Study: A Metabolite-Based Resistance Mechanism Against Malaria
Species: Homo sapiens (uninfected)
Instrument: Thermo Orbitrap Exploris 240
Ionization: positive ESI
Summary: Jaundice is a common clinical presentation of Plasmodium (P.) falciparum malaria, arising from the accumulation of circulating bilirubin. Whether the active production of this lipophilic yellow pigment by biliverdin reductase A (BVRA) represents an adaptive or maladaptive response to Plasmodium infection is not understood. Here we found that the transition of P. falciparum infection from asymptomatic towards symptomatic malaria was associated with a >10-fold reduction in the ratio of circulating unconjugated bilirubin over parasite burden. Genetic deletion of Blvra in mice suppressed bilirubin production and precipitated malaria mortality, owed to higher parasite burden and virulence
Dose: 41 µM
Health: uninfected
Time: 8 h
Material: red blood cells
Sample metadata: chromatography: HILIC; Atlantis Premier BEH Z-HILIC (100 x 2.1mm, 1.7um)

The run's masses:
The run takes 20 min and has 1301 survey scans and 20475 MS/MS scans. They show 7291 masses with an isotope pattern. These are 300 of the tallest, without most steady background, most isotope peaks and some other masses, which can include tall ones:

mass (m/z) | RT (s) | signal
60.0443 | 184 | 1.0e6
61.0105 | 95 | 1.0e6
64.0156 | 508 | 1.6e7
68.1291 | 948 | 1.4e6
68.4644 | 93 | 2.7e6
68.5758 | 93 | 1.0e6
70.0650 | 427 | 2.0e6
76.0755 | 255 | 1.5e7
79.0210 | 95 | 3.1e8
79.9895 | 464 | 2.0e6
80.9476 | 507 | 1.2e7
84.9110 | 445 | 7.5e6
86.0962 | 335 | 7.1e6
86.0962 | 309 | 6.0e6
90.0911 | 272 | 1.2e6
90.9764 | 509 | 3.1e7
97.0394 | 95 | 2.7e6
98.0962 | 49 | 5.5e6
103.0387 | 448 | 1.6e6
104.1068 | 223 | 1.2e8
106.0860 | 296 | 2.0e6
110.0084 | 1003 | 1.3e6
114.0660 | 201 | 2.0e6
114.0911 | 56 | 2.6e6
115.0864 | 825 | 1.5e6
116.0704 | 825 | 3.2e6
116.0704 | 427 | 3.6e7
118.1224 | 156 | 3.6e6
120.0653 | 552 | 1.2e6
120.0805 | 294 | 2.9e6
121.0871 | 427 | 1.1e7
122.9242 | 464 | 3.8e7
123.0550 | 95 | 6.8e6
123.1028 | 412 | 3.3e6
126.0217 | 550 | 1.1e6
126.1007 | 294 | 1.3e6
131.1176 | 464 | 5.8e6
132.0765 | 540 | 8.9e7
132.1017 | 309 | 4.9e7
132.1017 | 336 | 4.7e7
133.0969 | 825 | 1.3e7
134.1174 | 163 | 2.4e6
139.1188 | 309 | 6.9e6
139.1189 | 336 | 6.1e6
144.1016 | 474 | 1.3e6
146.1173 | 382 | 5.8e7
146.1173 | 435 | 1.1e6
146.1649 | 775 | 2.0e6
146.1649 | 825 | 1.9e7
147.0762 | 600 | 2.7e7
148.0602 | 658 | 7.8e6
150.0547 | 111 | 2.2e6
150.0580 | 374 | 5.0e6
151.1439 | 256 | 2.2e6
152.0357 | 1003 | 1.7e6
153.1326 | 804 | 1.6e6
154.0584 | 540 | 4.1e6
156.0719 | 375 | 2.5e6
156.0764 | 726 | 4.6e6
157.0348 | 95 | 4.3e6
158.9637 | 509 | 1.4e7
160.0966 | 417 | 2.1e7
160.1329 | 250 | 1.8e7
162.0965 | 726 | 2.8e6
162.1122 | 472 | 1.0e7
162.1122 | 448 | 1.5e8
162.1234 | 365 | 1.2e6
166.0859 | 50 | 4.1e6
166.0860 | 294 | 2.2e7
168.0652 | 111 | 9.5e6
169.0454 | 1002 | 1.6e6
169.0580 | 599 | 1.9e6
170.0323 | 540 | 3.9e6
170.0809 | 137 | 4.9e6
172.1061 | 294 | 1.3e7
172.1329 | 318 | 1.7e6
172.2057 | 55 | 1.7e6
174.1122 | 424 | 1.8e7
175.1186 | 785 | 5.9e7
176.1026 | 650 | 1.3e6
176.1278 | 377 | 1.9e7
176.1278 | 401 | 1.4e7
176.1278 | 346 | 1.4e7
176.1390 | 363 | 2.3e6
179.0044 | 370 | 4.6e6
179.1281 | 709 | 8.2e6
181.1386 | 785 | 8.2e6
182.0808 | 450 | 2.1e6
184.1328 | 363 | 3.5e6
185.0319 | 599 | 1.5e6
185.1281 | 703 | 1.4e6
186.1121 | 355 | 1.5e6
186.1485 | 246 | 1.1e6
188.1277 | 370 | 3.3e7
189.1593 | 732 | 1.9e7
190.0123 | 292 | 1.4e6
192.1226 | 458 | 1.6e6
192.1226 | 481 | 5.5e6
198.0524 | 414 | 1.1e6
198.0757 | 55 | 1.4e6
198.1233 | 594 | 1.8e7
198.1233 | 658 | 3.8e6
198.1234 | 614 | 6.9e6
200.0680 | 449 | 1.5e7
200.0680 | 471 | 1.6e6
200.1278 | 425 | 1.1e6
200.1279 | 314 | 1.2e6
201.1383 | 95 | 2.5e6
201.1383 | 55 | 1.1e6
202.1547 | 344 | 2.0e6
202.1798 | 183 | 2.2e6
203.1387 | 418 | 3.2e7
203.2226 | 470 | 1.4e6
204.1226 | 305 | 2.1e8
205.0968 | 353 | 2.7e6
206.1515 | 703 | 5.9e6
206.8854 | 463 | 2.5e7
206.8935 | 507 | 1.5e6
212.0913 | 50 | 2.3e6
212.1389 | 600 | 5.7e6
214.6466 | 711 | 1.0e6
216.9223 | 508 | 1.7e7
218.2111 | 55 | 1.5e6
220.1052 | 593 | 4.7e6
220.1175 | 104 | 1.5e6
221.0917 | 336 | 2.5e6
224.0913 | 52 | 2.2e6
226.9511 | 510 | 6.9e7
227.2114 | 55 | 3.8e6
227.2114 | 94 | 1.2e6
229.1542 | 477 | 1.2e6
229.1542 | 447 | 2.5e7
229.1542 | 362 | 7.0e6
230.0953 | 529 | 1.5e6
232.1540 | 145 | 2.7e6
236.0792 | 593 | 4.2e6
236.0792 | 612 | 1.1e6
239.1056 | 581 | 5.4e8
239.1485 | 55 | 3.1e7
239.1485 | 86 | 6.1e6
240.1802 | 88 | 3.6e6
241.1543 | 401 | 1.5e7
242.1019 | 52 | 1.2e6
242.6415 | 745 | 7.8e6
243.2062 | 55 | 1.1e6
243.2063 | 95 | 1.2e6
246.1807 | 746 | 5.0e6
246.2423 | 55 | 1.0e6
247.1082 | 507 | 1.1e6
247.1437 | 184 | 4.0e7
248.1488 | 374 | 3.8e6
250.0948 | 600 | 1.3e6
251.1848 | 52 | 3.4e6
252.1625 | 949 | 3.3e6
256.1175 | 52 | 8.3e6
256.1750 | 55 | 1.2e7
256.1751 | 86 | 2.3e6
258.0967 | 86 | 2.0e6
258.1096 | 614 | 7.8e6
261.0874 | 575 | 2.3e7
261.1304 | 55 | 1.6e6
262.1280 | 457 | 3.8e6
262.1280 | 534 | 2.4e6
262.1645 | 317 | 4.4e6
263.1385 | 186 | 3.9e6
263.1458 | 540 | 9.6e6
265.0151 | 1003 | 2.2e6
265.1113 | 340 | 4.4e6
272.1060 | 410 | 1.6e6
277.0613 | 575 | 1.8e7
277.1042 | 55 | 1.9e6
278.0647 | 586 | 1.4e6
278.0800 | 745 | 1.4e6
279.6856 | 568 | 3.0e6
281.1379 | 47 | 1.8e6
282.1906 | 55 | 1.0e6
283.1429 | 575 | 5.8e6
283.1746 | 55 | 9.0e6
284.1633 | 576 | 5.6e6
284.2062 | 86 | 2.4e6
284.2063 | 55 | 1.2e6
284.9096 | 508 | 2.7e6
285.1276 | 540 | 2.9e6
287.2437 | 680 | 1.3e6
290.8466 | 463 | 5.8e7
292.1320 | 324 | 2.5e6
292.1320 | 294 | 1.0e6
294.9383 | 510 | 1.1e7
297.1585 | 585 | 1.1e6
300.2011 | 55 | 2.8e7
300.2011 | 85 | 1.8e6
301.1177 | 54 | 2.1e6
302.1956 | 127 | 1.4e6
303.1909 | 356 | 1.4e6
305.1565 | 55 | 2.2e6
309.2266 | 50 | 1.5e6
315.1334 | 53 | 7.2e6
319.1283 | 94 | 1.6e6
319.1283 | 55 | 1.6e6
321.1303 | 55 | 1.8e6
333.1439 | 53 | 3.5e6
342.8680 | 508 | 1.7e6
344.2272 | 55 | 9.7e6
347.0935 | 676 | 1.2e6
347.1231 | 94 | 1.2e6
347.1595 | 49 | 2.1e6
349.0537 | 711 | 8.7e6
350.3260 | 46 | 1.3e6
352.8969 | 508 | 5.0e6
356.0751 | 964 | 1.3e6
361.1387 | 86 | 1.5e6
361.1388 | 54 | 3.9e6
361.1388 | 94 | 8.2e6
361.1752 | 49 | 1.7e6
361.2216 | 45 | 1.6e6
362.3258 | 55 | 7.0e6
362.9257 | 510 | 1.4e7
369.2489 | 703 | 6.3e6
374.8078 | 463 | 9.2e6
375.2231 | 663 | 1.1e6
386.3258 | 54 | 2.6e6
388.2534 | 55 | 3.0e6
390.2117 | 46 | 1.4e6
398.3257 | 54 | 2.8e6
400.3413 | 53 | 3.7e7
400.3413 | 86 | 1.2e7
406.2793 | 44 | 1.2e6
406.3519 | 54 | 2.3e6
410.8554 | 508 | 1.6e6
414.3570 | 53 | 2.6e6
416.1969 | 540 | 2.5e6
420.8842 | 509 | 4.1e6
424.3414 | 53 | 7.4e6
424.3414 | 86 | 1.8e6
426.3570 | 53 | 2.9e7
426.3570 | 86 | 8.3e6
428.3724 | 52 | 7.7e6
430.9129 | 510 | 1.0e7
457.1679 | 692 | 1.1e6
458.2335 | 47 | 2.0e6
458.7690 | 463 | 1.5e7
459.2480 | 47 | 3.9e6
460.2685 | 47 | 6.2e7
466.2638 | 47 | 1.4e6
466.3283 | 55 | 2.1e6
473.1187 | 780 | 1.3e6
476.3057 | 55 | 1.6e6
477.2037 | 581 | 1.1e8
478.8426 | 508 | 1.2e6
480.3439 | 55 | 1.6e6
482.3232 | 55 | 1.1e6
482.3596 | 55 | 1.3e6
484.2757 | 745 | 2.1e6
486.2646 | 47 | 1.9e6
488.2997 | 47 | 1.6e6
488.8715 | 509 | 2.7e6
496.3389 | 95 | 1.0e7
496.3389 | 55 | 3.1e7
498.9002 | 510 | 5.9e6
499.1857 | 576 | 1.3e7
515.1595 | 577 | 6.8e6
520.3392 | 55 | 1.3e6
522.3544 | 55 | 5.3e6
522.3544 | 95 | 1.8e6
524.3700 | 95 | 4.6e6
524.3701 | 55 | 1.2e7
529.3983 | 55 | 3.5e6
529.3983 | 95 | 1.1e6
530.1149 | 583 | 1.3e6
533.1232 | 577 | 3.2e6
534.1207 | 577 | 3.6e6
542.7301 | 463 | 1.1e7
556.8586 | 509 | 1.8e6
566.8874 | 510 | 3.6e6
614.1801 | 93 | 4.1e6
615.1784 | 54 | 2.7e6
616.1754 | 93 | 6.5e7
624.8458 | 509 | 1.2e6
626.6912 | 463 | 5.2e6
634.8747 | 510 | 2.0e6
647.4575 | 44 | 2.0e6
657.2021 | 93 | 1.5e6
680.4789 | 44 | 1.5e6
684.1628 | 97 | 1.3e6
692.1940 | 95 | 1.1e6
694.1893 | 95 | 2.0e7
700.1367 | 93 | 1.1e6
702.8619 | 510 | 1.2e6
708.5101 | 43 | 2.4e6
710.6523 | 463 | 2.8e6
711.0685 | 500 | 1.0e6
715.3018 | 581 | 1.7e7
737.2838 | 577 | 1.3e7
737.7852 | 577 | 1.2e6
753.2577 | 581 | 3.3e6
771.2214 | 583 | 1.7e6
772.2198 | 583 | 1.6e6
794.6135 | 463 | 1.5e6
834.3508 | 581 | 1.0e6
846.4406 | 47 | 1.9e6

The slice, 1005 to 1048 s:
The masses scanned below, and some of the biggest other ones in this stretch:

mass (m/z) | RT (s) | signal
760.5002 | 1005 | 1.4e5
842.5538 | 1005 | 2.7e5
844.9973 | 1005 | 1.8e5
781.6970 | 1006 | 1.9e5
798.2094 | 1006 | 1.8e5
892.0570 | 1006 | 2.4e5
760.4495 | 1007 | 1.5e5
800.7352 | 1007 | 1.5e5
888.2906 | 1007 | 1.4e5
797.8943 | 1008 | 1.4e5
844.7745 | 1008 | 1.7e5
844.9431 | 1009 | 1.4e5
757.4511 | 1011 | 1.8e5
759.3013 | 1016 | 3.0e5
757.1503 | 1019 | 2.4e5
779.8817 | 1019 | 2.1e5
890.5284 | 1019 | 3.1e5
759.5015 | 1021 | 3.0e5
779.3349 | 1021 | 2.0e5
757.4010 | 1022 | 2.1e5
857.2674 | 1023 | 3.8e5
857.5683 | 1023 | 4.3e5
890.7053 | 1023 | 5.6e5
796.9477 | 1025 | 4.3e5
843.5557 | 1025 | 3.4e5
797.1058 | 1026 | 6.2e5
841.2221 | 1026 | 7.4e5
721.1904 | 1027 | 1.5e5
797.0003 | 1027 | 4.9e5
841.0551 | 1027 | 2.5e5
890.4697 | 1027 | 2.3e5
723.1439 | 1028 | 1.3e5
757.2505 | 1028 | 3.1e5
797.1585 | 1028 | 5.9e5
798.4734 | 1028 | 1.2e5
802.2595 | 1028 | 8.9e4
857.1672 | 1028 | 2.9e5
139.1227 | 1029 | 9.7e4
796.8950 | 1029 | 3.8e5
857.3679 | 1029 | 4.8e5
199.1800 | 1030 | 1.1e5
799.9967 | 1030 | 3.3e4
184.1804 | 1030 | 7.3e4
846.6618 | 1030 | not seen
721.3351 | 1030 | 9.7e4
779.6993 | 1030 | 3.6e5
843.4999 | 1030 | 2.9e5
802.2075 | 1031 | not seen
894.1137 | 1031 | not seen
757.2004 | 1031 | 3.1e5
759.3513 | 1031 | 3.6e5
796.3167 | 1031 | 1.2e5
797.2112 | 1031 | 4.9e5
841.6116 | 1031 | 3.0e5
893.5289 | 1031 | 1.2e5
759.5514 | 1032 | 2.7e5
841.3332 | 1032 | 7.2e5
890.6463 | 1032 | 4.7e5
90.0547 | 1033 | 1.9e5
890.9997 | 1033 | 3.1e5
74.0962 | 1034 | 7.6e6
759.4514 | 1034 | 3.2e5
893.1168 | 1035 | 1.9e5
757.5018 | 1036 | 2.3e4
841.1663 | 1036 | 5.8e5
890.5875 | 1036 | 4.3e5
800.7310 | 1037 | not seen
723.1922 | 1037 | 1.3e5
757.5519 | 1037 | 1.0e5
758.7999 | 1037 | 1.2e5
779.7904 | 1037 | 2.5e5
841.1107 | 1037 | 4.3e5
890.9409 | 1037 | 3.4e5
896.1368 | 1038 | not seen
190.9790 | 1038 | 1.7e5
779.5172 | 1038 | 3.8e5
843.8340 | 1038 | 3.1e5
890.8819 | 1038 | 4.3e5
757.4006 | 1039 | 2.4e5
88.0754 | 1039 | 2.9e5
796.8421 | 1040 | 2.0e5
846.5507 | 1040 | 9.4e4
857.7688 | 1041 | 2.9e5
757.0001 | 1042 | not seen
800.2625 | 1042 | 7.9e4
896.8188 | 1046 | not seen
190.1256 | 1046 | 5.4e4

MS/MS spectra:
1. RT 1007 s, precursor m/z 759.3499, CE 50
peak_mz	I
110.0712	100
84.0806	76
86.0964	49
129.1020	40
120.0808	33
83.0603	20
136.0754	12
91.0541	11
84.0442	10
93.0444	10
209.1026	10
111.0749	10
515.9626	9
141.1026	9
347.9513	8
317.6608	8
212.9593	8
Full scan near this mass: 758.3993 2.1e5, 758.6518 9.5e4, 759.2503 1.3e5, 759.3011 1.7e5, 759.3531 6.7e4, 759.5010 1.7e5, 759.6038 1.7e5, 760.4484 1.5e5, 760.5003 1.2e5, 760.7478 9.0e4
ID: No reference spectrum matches. No confident formula. The spectrum may be mixed.

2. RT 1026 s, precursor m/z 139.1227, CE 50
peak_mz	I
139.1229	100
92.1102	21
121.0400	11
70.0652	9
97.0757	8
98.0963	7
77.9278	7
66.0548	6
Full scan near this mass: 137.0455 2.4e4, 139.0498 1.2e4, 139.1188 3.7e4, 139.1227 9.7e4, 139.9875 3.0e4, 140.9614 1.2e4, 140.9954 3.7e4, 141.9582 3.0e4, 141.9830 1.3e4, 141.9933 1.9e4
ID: Tentative composition C8H15N2+.

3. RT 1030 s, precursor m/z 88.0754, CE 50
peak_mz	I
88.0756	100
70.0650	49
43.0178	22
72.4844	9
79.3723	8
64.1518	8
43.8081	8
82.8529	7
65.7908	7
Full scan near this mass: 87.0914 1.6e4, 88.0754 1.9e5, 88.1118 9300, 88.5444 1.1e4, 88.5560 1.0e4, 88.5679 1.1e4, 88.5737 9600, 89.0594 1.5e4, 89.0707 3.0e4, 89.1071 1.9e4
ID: Likely formula C4H9NO ([M+H]+, ion C4H10NO+).
Annotated peaks: 88.0756: precursor; 70.0650: C4H8N+ (H2O lost); 43.0178: C2H3O+ (C2H7N lost)
Ranked candidates for C4H9NO [M+H]+: Dimethylacetamide, CC(=O)N(C)C 24%; 3-aminobutan-2-one, CC(=O)C(C)N 7%; pyrrolidin-3-ol, OC1CCNC1 4%; 2-(1-Aziridinyl)ethanol, OCCN1CC1 3%; not listed 62%

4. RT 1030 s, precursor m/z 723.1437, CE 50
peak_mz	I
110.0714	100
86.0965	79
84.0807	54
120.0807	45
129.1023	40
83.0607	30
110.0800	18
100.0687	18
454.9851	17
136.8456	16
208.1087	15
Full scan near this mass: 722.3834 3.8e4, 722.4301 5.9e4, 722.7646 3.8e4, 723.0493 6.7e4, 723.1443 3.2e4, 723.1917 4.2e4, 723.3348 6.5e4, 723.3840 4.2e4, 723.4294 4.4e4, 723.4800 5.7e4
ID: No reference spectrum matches. No confident formula. The spectrum may be mixed.

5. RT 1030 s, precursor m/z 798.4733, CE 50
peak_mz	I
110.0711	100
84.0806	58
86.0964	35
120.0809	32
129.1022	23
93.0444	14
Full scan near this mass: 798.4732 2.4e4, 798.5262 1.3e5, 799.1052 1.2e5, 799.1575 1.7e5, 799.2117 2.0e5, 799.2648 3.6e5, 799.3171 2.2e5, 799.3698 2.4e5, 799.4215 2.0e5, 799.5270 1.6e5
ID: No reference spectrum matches. No confident formula. The spectrum may be mixed.

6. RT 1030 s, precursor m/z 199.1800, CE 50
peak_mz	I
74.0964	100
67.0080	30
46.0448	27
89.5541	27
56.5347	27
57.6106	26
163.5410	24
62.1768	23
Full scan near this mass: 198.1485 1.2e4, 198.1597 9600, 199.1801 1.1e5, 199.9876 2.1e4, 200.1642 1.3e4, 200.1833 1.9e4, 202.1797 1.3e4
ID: Tentative composition C11H23N2O+. Some main peaks are unassigned, so the spectrum may be mixed.

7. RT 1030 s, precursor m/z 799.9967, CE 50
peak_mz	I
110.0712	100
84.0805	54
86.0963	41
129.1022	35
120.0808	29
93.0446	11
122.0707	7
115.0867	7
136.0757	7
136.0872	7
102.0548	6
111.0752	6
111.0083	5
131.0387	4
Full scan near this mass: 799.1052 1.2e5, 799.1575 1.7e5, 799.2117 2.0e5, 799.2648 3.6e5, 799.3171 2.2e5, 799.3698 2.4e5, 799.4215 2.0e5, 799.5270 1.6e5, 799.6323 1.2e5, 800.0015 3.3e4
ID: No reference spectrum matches. No confident formula. The spectrum may be mixed.

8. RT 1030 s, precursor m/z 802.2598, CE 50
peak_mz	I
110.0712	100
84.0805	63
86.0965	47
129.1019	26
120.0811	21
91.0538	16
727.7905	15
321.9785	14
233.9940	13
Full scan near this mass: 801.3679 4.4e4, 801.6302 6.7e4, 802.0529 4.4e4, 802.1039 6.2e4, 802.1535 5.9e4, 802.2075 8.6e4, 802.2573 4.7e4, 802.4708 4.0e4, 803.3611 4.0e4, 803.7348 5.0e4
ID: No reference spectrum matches. No confident formula. The spectrum may be mixed.

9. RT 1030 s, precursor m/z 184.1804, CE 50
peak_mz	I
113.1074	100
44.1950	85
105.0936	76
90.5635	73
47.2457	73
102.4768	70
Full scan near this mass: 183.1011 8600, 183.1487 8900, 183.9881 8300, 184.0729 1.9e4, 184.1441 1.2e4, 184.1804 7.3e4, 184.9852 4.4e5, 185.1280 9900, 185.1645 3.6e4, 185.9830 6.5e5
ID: Composition C10H22N3+; not identified further. A better scan would help confirm this. Some main peaks are unassigned, so the spectrum may be mixed.

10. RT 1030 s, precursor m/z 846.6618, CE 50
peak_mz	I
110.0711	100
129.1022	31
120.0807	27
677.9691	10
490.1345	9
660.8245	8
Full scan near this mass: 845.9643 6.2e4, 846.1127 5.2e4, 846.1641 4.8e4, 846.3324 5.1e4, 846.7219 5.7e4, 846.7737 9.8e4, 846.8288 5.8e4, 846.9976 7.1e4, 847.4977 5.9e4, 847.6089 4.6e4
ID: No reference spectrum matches. No confident formula.

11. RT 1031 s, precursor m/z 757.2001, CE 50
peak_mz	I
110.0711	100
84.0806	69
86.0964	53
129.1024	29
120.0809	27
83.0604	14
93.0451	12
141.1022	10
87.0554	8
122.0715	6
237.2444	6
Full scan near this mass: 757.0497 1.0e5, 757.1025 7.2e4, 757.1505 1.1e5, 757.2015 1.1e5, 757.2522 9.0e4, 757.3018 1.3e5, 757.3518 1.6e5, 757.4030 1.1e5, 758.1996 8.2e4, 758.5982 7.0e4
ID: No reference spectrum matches. No confident formula. The spectrum may be mixed.

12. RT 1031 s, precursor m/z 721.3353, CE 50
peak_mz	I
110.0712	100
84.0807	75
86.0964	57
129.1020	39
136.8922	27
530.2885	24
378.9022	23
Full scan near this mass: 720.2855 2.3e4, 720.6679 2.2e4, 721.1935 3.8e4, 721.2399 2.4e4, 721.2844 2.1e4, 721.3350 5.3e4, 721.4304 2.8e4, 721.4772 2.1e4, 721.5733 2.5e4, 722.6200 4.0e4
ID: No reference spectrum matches. No confident formula. The spectrum may be mixed.

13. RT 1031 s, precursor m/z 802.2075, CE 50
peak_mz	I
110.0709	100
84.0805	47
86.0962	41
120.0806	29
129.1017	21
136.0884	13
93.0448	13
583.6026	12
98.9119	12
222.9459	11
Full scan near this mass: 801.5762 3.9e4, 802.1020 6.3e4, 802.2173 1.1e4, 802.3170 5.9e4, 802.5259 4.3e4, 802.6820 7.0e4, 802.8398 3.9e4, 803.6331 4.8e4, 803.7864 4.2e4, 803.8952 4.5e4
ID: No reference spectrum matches. No confident formula.

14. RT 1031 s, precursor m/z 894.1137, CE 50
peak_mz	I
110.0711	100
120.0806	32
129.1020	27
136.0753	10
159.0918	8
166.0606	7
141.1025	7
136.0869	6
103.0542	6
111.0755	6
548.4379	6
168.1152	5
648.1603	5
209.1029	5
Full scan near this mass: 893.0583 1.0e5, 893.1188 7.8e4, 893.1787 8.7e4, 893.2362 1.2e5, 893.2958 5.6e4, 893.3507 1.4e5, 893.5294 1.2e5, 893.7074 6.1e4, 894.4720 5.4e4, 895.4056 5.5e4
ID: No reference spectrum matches. No confident formula.

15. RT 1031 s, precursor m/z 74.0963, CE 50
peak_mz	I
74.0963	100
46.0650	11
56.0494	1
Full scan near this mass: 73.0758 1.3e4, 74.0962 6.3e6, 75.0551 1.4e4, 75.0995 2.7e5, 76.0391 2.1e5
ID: Composition C4H12N+; not identified further. Class: Organonitrogen compounds. Possibly formed in the source.
Annotated peaks: 74.0963: precursor; 46.0650: C2H8N+ (C2H4 lost)

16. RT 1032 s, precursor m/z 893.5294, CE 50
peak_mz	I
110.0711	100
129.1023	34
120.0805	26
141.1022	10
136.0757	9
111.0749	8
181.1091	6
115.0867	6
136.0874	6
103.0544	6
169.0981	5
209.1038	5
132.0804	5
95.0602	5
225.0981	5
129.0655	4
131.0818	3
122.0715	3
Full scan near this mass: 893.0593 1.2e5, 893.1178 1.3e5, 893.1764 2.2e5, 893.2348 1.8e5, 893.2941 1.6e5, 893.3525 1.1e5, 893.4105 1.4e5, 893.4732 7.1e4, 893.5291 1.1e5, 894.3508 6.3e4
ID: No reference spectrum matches. No confident formula. The spectrum may be mixed.

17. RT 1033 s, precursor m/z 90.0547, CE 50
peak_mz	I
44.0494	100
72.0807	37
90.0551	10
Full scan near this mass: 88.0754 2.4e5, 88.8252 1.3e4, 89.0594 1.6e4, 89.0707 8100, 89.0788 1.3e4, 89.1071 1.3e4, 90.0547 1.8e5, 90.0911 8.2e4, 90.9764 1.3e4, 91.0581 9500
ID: Tentatively Alanine, CC(N)C(=O)O (C3H7NO2, [M+H]+). Class: Carboxylic acids and derivatives.
Annotated peaks: 90.0551: precursor; 44.0494: C2H6N+ (CH2O2 lost)
Ranked candidates for C3H7NO2 [M+H]+: Alanine, CC(N)C(=O)O 51%; Sarcosine, CNCC(=O)O 13%; not listed 36%

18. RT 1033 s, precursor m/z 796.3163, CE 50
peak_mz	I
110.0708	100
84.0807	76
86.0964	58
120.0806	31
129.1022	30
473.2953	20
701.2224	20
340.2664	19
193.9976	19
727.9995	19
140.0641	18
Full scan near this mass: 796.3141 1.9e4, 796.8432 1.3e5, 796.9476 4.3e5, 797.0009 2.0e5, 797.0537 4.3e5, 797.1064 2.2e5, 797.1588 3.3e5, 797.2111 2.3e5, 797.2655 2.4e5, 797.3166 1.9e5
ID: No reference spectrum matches. No confident formula. The spectrum may be mixed.

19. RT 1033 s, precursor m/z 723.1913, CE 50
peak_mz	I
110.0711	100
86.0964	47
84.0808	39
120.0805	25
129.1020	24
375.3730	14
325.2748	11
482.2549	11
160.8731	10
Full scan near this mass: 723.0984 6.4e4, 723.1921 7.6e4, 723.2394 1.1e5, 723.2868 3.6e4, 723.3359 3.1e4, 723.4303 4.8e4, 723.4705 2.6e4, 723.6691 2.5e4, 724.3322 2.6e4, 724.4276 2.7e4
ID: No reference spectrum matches. No confident formula. The spectrum may be mixed.

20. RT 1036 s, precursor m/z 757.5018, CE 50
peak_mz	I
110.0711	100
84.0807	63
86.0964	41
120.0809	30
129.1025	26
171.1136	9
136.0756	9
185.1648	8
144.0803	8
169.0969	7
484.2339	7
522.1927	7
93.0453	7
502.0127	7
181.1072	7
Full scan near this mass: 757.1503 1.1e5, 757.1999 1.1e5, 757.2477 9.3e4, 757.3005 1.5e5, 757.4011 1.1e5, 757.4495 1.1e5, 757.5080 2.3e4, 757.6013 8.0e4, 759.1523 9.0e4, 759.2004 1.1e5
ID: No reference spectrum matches. No confident formula. The spectrum may be mixed.

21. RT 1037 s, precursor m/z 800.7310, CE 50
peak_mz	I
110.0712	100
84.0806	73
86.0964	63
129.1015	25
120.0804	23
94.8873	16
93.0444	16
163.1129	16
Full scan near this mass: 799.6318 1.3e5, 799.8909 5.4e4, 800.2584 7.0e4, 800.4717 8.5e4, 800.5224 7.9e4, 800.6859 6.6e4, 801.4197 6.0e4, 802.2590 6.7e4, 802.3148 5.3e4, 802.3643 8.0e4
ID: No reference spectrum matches. No confident formula.

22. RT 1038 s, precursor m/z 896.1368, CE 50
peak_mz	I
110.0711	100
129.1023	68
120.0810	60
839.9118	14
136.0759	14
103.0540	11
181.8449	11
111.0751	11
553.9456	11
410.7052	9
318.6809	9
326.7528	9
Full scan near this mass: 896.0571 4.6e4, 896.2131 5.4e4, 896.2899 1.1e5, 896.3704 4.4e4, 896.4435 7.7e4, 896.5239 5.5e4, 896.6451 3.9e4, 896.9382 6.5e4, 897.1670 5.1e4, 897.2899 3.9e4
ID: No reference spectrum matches. No confident formula.

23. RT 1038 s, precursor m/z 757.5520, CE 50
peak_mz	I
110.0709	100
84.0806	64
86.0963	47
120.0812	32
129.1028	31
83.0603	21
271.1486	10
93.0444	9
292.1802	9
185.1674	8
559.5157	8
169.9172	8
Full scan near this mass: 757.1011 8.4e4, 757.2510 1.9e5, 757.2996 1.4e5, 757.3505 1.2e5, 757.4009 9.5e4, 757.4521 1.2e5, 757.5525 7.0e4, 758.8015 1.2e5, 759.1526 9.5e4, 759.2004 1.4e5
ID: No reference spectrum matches. No confident formula. The spectrum may be mixed.

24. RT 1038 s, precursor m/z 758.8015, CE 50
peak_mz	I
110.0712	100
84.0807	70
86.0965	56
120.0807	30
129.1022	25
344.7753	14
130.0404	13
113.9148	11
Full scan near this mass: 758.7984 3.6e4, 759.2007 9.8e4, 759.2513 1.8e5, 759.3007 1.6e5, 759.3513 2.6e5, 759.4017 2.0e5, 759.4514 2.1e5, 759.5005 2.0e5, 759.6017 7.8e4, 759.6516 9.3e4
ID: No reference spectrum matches. No confident formula. The spectrum may be mixed.

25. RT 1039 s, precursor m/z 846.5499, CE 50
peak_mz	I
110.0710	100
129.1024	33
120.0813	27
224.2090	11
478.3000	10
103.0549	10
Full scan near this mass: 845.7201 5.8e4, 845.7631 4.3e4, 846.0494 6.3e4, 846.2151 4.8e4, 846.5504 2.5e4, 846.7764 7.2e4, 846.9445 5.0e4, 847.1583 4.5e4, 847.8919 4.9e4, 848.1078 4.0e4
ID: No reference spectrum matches. No confident formula. The spectrum may be mixed.

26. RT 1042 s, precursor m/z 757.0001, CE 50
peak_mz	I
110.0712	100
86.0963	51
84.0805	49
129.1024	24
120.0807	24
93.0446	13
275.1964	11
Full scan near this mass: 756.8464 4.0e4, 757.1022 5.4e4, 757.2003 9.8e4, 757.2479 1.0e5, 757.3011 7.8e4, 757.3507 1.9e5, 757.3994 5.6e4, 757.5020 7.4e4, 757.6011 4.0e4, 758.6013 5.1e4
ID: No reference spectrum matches. No confident formula.

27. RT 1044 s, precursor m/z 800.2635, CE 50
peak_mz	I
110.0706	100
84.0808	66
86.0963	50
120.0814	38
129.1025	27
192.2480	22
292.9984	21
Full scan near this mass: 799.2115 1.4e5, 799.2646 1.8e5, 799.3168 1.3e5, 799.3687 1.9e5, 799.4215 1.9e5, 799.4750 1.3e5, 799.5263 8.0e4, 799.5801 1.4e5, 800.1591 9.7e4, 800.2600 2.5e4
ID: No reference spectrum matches. No confident formula. The spectrum may be mixed.

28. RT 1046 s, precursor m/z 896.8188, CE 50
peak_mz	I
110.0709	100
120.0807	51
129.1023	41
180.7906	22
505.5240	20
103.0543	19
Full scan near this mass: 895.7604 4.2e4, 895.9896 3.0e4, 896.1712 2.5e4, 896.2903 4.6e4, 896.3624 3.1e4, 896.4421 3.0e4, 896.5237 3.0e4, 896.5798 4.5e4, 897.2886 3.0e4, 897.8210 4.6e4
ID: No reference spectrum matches. No confident formula.

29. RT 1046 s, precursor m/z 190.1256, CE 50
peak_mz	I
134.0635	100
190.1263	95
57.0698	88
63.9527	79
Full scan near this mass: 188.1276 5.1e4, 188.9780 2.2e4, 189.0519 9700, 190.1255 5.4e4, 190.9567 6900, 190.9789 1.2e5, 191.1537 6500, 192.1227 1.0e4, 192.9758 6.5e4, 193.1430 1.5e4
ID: Likely formula C9H19NOS ([M+H]+, ion C9H20NOS+).
Annotated peaks: 190.1263: precursor; 134.0635: C5H12NOS+ (C4H8 lost); 57.0698: C4H9+ (C5H11NOS lost)
Ranked candidates for C9H19NOS [M+H]+: 2-tert-butyl-1-methylidenethiazinane 1-oxide, C=S1(=O)CCCCN1C(C)(C)C 15%; not listed 85%

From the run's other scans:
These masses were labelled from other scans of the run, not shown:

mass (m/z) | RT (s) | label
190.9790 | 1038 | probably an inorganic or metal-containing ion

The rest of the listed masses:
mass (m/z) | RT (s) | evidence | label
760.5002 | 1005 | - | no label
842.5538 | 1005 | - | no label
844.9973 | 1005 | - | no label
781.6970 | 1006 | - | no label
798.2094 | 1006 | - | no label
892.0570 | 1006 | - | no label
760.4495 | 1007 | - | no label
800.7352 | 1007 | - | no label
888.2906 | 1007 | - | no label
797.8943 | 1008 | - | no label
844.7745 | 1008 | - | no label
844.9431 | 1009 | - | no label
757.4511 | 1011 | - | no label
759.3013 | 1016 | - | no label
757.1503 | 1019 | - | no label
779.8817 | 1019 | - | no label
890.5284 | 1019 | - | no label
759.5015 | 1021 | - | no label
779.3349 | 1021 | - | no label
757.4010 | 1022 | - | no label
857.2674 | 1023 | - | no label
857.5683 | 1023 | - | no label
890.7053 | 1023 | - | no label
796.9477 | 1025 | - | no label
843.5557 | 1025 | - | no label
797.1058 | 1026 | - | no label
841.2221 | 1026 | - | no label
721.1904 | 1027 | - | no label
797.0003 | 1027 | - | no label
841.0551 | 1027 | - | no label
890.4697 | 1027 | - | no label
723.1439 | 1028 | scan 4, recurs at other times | no label (perhaps background, or a peak's tail)
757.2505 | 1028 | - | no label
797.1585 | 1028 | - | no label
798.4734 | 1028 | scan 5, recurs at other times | no label (perhaps background, or a peak's tail)
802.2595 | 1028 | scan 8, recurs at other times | no label (perhaps background, or a peak's tail)
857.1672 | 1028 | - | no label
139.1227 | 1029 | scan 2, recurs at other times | tentatively C8H15N2+ (perhaps background, or a peak's tail)
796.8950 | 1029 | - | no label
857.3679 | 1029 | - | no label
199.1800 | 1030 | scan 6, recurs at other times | tentatively C11H23N2O+ (the spectrum may be mixed) (perhaps background, or a peak's tail)
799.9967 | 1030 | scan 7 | no label
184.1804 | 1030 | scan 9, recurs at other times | probably C10H22N3+ (the spectrum may be mixed) (perhaps background, or a peak's tail)
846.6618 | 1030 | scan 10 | no label
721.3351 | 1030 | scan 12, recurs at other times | no label (perhaps background, or a peak's tail)
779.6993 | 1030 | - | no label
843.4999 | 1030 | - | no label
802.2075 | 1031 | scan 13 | no label
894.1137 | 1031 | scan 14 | no label
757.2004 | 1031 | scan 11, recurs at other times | no label (perhaps background, or a peak's tail)
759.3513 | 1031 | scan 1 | no label
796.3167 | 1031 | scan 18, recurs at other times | no label (perhaps background, or a peak's tail)
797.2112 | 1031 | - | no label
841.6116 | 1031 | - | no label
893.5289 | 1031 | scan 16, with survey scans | probably an isotope peak of 890.5284
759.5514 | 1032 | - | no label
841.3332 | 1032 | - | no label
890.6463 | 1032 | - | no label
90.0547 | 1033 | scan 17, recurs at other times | tentatively Alanine, C3H7NO2 [M+H]+ (perhaps background, or a peak's tail)
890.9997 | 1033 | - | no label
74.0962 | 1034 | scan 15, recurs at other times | C4H12N+ (perhaps background, or a peak's tail)
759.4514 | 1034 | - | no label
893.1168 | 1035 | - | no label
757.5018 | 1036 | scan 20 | no label
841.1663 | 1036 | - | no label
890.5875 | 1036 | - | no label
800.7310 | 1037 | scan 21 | no label
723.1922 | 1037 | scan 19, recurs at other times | no label (perhaps background, or a peak's tail)
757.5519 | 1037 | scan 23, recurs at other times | no label (perhaps background, or a peak's tail)
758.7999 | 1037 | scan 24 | no label
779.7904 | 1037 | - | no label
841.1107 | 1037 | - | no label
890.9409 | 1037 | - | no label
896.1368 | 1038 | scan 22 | no label
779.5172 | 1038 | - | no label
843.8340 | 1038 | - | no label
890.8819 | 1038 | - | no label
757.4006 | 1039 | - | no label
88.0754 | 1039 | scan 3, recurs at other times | probably C4H9NO [M+H]+ (perhaps background, or a peak's tail)
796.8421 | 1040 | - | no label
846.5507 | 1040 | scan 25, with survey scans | probably an isotope peak of 846.0505
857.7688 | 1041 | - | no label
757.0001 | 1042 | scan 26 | no label
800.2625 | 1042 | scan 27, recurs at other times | no label (perhaps background, or a peak's tail)
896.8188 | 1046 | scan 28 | no label
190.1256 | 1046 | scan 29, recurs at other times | probably C9H19NOS [M+H]+ (perhaps background, or a peak's tail)